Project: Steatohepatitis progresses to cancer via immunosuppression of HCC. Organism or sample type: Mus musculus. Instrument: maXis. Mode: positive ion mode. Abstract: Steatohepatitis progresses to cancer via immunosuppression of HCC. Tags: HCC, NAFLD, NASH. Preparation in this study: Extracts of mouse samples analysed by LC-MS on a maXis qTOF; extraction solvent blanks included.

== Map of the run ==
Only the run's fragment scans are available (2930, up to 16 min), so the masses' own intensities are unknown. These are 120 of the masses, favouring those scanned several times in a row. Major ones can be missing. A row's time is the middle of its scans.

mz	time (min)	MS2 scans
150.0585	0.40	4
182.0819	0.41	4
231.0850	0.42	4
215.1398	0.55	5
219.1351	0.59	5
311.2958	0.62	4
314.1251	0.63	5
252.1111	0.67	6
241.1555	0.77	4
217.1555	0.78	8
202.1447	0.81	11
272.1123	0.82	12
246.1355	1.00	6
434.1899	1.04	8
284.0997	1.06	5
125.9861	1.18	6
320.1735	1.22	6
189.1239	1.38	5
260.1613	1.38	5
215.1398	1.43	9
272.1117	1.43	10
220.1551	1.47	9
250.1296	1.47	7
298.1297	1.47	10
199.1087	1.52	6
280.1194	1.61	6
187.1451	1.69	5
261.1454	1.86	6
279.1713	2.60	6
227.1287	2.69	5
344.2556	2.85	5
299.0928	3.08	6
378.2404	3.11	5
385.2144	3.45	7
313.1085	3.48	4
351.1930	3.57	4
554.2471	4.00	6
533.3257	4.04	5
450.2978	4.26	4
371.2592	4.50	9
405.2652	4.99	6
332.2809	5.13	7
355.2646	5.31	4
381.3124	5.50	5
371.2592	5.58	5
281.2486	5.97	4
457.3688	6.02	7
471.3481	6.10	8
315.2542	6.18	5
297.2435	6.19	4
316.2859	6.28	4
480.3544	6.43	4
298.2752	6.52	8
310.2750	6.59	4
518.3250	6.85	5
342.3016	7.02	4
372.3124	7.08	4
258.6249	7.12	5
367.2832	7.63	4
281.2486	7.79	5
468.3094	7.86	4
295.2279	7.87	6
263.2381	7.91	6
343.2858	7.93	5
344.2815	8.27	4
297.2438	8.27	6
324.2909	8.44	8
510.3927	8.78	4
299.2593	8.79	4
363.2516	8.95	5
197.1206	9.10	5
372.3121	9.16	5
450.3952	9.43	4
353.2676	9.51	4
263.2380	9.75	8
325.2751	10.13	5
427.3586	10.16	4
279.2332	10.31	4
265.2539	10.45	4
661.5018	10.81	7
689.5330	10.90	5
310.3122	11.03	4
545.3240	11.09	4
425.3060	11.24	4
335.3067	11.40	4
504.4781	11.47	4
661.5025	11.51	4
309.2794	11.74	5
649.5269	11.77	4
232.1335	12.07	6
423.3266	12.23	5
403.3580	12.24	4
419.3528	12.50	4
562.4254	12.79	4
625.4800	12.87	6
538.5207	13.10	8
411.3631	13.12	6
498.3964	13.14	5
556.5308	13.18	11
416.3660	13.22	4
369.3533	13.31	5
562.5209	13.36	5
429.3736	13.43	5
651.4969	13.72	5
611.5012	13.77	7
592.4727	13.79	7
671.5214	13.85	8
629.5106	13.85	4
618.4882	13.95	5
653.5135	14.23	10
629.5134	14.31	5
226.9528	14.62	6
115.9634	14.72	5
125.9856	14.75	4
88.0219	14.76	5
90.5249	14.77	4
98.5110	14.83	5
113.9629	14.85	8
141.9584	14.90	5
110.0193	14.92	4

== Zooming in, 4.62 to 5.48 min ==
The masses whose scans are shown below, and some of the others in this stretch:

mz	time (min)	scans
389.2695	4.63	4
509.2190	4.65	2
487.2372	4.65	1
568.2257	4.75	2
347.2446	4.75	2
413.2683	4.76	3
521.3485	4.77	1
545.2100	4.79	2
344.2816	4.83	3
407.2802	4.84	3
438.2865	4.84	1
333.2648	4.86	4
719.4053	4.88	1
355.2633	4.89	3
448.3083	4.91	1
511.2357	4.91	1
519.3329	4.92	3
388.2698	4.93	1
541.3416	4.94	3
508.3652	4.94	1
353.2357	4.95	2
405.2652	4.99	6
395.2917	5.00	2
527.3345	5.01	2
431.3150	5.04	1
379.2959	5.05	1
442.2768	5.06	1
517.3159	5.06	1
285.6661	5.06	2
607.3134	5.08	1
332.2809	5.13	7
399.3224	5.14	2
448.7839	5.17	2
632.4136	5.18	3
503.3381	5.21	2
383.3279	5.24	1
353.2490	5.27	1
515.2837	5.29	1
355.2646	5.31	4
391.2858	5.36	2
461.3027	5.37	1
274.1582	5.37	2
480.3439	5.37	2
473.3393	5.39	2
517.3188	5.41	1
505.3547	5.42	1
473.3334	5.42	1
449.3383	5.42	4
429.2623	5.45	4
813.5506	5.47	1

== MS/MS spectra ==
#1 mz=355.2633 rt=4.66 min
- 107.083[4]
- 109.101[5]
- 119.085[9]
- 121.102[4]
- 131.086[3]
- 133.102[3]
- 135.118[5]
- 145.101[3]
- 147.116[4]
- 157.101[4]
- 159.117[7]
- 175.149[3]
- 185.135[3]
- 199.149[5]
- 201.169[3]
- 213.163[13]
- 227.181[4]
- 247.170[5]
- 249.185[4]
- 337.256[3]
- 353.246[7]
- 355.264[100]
Composition C24H35O2+; not identified further.
Peaks:
109.101 = C8H13+
119.085 = C9H11+
121.102 = C9H13+
131.086 = C10H11+
133.102 = C10H13+
135.118 = C10H15+
145.101 = C11H13+
147.116 = C11H15+
157.101 = C12H13+
159.117 = C12H15+
213.163 = C16H21+
247.170 = C16H23O2+
249.185 = C16H25O2+
355.264 = precursor

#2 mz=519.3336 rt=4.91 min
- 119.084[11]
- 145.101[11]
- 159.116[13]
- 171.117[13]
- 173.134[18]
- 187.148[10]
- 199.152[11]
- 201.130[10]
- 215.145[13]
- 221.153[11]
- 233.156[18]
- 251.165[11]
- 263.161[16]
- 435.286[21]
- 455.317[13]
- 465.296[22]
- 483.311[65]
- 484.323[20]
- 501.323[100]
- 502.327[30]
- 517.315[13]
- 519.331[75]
Composition C30H47O7+; not identified further.
Ranked candidates for C30H46O7 [M+H]+:
CC1(C)CCC2(C(=O)O)CCC3(C)C(=CC(=O)C4C5(C)CC(O)C(O)C(C)(CO)C5CCC43C)C2C1O (9%)
Ganoderic Acid C2, CC(CC(=O)CC(C)C1CC(O)C2(C)C3=C(C(=O)CC12C)C1(C)CCC(O)C(C)(C)C1CC3O)C(=O)O (7%)
not listed (84%)
Peaks:
145.101 = C11H13+
171.117 = C13H15+
187.148 = C14H19+
221.153 = C14H21O2+
251.165 = C15H23O3+
455.317 = C29H43O4+ (CH2O2 + H2O lost)
483.311 = C30H43O5+ (2 H2O lost)
501.323 = C30H45O6+ (H2O lost)
519.331 = precursor

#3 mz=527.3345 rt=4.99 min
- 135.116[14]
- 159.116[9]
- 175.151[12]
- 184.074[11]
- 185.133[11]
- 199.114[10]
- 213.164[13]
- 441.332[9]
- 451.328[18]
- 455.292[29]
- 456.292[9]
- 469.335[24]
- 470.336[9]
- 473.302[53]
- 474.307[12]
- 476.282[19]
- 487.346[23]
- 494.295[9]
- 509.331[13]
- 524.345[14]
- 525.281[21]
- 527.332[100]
Ion formula probably C30H48NaO6+. This ion alone may not settle the call.

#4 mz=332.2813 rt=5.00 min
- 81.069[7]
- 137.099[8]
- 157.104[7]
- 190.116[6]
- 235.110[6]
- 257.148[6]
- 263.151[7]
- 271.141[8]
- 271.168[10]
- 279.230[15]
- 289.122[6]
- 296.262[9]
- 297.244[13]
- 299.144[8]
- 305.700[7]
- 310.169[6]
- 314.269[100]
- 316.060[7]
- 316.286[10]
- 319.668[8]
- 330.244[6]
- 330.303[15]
Composition C18H38NO4+; not identified further.
Peaks:
279.230 = C18H31O2+ (2 H2O + NH3 lost)
314.269 = C18H36NO3+ (H2O lost)

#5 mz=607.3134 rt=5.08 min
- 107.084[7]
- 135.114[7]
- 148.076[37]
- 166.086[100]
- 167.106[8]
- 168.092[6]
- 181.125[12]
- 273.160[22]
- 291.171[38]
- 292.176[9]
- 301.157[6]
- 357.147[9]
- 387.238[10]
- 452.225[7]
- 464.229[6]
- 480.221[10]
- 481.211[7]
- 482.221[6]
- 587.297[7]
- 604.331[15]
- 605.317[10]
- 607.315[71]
Ion formula probably C33H43N4O7+. A better scan would help confirm this.
Peaks:
148.076 = C9H10NO+
166.086 = C9H12NO2+
167.106 = C10H15O2+
273.160 = C16H21N2O2+
291.171 = C16H23N2O3+
481.211 = C30H29N2O4+
607.315 = precursor

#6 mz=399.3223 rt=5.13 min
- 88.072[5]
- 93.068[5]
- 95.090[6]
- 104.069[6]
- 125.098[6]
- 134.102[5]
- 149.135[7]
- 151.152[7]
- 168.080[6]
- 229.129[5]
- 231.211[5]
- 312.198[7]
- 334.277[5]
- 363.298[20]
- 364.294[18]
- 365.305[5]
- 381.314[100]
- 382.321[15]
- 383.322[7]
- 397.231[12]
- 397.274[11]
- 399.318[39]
Ion formula probably C22H43N2O4+. A better scan would help confirm this.

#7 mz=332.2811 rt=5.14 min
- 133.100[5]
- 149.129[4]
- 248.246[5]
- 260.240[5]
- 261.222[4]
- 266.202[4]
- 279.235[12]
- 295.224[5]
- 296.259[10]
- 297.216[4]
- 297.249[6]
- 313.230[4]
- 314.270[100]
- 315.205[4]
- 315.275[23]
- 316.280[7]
Composition C18H38NO4+; not identified further.
Peaks:
261.222 = C18H29O+
296.259 = C18H34NO2+ (2 H2O lost)
314.270 = C18H36NO3+ (H2O lost)

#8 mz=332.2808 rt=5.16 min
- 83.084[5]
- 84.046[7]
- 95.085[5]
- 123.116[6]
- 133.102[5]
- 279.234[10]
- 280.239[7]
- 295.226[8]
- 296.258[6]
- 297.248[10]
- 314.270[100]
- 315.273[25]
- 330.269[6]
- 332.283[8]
Composition C18H38NO4+; not identified further.
Peaks:
95.085 = C7H11+
123.116 = C9H15+
133.102 = C10H13+
296.258 = C18H34NO2+ (2 H2O lost)
314.270 = C18H36NO3+ (H2O lost)
332.283 = precursor

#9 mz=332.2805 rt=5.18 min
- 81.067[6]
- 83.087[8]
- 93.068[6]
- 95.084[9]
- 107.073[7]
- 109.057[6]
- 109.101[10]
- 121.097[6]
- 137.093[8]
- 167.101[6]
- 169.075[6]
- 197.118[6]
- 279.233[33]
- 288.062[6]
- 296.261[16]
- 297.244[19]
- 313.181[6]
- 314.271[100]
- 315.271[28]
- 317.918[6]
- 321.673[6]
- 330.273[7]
Ion formula probably C18H38NO4+.

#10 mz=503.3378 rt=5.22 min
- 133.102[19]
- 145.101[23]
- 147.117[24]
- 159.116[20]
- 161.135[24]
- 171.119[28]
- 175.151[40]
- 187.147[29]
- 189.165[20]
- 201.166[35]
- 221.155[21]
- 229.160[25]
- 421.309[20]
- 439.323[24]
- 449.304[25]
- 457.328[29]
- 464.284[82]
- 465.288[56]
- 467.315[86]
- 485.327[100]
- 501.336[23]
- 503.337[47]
Composition C30H47O6+; not identified further.

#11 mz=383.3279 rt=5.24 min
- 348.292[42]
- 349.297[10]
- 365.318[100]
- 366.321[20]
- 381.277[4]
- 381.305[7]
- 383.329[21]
Ion formula probably C22H43N2O3+. A better scan would help confirm this.
Peaks:
365.318 = C22H41N2O2+ (H2O lost)
383.329 = precursor

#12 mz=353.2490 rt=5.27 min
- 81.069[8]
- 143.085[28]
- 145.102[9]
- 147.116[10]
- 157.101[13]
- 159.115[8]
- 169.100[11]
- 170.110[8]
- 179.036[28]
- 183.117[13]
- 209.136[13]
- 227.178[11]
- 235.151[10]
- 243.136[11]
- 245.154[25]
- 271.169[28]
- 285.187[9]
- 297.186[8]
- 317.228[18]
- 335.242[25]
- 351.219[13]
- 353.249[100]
Composition C24H33O2+; not identified further.

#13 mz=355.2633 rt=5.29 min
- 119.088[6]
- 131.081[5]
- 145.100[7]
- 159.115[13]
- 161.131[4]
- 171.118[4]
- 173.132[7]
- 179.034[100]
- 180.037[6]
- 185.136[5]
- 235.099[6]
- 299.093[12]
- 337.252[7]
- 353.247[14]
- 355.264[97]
Composition C24H35O2+; not identified further. A better scan would help confirm this.

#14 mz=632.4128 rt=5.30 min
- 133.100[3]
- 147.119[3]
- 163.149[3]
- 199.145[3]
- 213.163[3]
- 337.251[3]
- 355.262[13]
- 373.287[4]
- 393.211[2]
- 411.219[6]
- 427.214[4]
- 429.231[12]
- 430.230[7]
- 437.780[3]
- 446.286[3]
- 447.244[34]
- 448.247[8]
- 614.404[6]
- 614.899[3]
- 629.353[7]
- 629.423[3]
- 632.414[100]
Low-mass fragments fit 133.100 C10H13+.

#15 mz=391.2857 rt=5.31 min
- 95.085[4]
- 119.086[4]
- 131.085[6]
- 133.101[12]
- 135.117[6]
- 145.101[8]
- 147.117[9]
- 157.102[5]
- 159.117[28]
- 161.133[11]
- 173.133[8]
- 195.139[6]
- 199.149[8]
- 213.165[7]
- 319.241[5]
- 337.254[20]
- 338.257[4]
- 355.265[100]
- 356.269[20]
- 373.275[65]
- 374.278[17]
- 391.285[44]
[M+H-H2O]+ of C24H40O5; probably cholic acid, CC(CCC(=O)O)C1CCC2C3C(O)CC4CC(O)CCC4(C)C3CC(O)C12C or a near isomer.
Ranked candidates:
cholic acid, CC(CCC(=O)O)C1CCC2C3C(O)CC4CC(O)CCC4(C)C3CC(O)C12C as [M+H-H2O]+ (36%)
CC(CCC(=O)O)C1CCC2C3CCC4CC(O)CCC4(C)C34OC4CC12C as [M+H]+ (4%)
3beta-Hydroxy-11-oxo-5beta-cholan-24-oic Acid, CC(CCC(=O)O)C1CCC2C3CCC4CC(O)CCC4(C)C3C(=O)CC12C as [M+H]+ (4%)
CC(CCC(=O)O)C1CCC2C3C(O)CC4CC(O)CCC4(C)C3C(O)CC12C as [M+H-H2O]+ (4%)
3alpha,12alpha,15alpha-Trihydroxy-5beta-cholan-24-oic Acid, CC(CCC(=O)O)C1CC(O)C2C3CCC4CC(O)CCC4(C)C3CC(O)C12C as [M+H-H2O]+ (4%)
not listed (48%)
Peaks:
95.085 = C7H11+
119.086 = C9H11+
131.085 = C10H11+
133.101 = C10H13+
135.117 = C10H15+
145.101 = C11H13+
147.117 = C11H15+
157.102 = C12H13+
159.117 = C12H15+
161.133 = C12H17+
173.133 = C13H17+
195.139 = C12H19O2+
213.165 = C16H21+
319.241 = C24H31+
337.254 = C24H33O+ (3 H2O lost)
355.265 = C24H35O2+ (2 H2O lost)
373.275 = C24H37O3+ (H2O lost)
391.285 = precursor

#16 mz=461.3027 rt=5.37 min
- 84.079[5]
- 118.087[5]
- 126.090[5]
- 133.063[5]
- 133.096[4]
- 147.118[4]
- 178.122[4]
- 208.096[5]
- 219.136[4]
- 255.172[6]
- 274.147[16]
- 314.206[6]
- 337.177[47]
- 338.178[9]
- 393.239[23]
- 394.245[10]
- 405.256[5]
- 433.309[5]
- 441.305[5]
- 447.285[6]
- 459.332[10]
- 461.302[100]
Mass differences fit C5H8 to 393.239.

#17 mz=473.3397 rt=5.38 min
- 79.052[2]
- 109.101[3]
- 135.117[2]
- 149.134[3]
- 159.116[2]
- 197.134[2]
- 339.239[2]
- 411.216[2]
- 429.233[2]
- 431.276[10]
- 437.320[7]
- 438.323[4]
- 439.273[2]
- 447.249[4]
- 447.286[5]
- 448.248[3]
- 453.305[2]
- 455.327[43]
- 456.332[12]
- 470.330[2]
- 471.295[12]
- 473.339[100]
Ion C28H45N2O4+, likely [M+H]+ of C28H44N2O4; structure open.

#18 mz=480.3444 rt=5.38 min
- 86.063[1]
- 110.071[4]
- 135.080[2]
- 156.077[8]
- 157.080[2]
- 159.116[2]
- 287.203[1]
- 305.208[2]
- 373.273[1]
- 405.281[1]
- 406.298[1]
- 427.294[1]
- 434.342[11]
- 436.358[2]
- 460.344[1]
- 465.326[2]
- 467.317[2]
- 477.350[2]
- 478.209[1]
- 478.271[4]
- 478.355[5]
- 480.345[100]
Low-mass fragments fit 159.116 C12H15+, 110.071 C5H8N3+.

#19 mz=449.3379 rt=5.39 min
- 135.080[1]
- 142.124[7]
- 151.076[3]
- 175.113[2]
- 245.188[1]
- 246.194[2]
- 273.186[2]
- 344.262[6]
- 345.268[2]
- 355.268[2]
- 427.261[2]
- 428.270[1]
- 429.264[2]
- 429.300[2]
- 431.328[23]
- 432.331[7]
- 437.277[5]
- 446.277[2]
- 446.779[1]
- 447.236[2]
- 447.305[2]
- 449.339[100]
Ion formula probably C26H45N2O4+.

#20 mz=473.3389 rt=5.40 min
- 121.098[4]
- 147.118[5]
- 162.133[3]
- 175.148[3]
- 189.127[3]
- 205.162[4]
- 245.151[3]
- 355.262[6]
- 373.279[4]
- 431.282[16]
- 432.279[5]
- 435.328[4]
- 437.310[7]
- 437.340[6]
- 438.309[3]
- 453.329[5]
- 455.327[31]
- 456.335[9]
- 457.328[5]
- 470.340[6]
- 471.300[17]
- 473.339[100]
Ion formula probably C28H45N2O4+.

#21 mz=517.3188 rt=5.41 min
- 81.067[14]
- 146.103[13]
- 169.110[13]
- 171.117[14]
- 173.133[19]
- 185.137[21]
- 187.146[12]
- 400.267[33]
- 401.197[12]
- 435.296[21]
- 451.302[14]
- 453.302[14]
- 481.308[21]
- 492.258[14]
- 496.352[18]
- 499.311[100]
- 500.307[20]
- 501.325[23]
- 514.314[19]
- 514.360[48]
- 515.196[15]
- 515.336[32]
Ion formula probably C30H45O7+. Some main peaks are unassigned, so the spectrum may be mixed.

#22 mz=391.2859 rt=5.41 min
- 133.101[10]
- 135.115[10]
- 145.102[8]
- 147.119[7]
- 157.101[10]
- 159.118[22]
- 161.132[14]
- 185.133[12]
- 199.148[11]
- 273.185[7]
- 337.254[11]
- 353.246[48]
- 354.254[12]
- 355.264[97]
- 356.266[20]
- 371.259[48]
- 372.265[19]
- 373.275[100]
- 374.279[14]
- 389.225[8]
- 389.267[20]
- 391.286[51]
Composition C24H39O4+; not identified further.
Peaks:
133.101 = C10H13+
145.102 = C11H13+
157.101 = C12H13+
161.132 = C12H17+
185.133 = C14H17+
199.148 = C15H19+
273.185 = C18H25O2+
337.254 = C24H33O+ (3 H2O lost)
354.254 = C24H34O2+•
355.264 = C24H35O2+ (2 H2O lost)
372.265 = C24H36O3+•
373.275 = C24H37O3+ (H2O lost)
391.286 = precursor

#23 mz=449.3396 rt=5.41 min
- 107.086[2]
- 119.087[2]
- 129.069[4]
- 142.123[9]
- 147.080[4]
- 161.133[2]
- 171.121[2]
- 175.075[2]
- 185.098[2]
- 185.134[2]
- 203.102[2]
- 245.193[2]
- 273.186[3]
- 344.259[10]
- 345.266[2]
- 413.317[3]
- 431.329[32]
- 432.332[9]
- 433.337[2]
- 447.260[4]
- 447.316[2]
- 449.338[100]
Ion formula probably C26H45N2O4+.
Peaks:
107.086 = C8H11+
142.123 = C8H16NO+
147.080 = C10H11O+
161.133 = C12H17+
175.075 = C11H11O2+
203.102 = C8H15N2O4+
273.186 = C18H25O2+
344.259 = C22H34NO2+
413.317 = C26H41N2O2+ (2 H2O lost)
431.329 = C26H43N2O3+ (H2O lost)
449.338 = precursor

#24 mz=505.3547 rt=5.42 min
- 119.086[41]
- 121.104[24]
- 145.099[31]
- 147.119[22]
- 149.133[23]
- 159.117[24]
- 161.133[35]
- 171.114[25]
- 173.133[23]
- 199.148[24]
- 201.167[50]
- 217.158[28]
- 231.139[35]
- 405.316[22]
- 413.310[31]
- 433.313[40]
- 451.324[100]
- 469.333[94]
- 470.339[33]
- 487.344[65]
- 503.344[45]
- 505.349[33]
Composition C30H49O6+; not identified further.

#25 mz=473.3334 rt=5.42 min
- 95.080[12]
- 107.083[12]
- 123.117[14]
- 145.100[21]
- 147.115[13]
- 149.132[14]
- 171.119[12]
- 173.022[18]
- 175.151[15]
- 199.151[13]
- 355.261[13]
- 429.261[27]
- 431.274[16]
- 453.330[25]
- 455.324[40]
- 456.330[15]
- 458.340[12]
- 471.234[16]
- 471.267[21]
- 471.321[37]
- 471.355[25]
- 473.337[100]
Low-mass fragments fit 149.132 C11H17+, 145.100 C11H13+, 123.117 C9H15+.

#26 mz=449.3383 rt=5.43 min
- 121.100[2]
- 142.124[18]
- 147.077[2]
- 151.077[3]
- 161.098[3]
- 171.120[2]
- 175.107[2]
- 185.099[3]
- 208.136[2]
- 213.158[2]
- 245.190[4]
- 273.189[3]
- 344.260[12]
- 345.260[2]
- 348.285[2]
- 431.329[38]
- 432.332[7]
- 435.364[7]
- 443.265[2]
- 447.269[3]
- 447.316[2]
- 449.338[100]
Ion formula probably C26H45N2O4+.
Peaks:
147.077 = C5H11N2O3+
175.107 = C7H15N2O3+
245.190 = C17H25O+
344.260 = C22H34NO2+
431.329 = C26H43N2O3+ (H2O lost)
449.338 = precursor

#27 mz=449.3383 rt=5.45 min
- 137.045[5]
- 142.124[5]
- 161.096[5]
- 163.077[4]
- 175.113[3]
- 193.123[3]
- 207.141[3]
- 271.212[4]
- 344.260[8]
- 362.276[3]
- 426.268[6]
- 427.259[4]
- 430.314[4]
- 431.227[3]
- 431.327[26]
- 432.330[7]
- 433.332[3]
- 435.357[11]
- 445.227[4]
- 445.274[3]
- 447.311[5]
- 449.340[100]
Ion formula probably C26H45N2O4+.

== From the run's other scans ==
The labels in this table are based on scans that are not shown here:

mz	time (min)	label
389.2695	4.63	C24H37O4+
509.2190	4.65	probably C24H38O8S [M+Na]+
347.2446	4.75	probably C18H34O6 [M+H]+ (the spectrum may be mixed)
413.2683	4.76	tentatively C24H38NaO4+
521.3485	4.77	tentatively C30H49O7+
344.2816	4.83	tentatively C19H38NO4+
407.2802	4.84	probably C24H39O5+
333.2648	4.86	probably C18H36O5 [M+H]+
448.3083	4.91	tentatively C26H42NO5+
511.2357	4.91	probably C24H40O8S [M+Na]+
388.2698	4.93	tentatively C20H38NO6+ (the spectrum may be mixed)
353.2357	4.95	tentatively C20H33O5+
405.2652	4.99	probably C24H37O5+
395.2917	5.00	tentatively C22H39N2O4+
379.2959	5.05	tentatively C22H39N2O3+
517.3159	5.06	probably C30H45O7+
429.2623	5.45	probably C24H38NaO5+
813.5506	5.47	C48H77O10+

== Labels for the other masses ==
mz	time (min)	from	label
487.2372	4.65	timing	probably [M+H]+ of the molecule that gives 509.2190 (C24H38O8S)
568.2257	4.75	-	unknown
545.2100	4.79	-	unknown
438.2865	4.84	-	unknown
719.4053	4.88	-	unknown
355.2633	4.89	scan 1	C24H35O2+
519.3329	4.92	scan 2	C30H47O7+
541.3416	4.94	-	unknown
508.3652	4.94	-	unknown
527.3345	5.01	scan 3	tentatively C30H48NaO6+
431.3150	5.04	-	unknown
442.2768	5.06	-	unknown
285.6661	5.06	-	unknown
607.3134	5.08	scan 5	tentatively C33H43N4O7+
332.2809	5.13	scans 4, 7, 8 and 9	C18H38NO4+
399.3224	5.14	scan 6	tentatively C22H43N2O4+
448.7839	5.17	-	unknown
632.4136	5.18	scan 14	unknown
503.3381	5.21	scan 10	probably C30H47O6+
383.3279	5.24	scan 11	tentatively C22H43N2O3+
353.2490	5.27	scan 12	probably C24H33O2+
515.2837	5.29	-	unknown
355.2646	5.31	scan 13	probably C24H35O2+
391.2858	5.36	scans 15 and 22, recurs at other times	likely cholic acid or an isomer, C24H40O5 [M+H-H2O]+ (perhaps background, or a peak's tail)
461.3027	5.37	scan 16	unknown
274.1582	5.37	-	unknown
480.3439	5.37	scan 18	unknown
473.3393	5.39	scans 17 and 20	probably C28H44N2O4 [M+H]+
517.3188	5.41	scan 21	tentatively C30H45O7+ (the spectrum may be mixed)
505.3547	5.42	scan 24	probably C30H49O6+
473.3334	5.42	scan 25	unknown
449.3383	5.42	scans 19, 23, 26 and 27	tentatively C26H45N2O4+

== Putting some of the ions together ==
- At 4.65 min, 2 masses probably come from one molecule, C24H38O8S: 509.2190 [M+Na]+ and 487.2372 [M+H]+.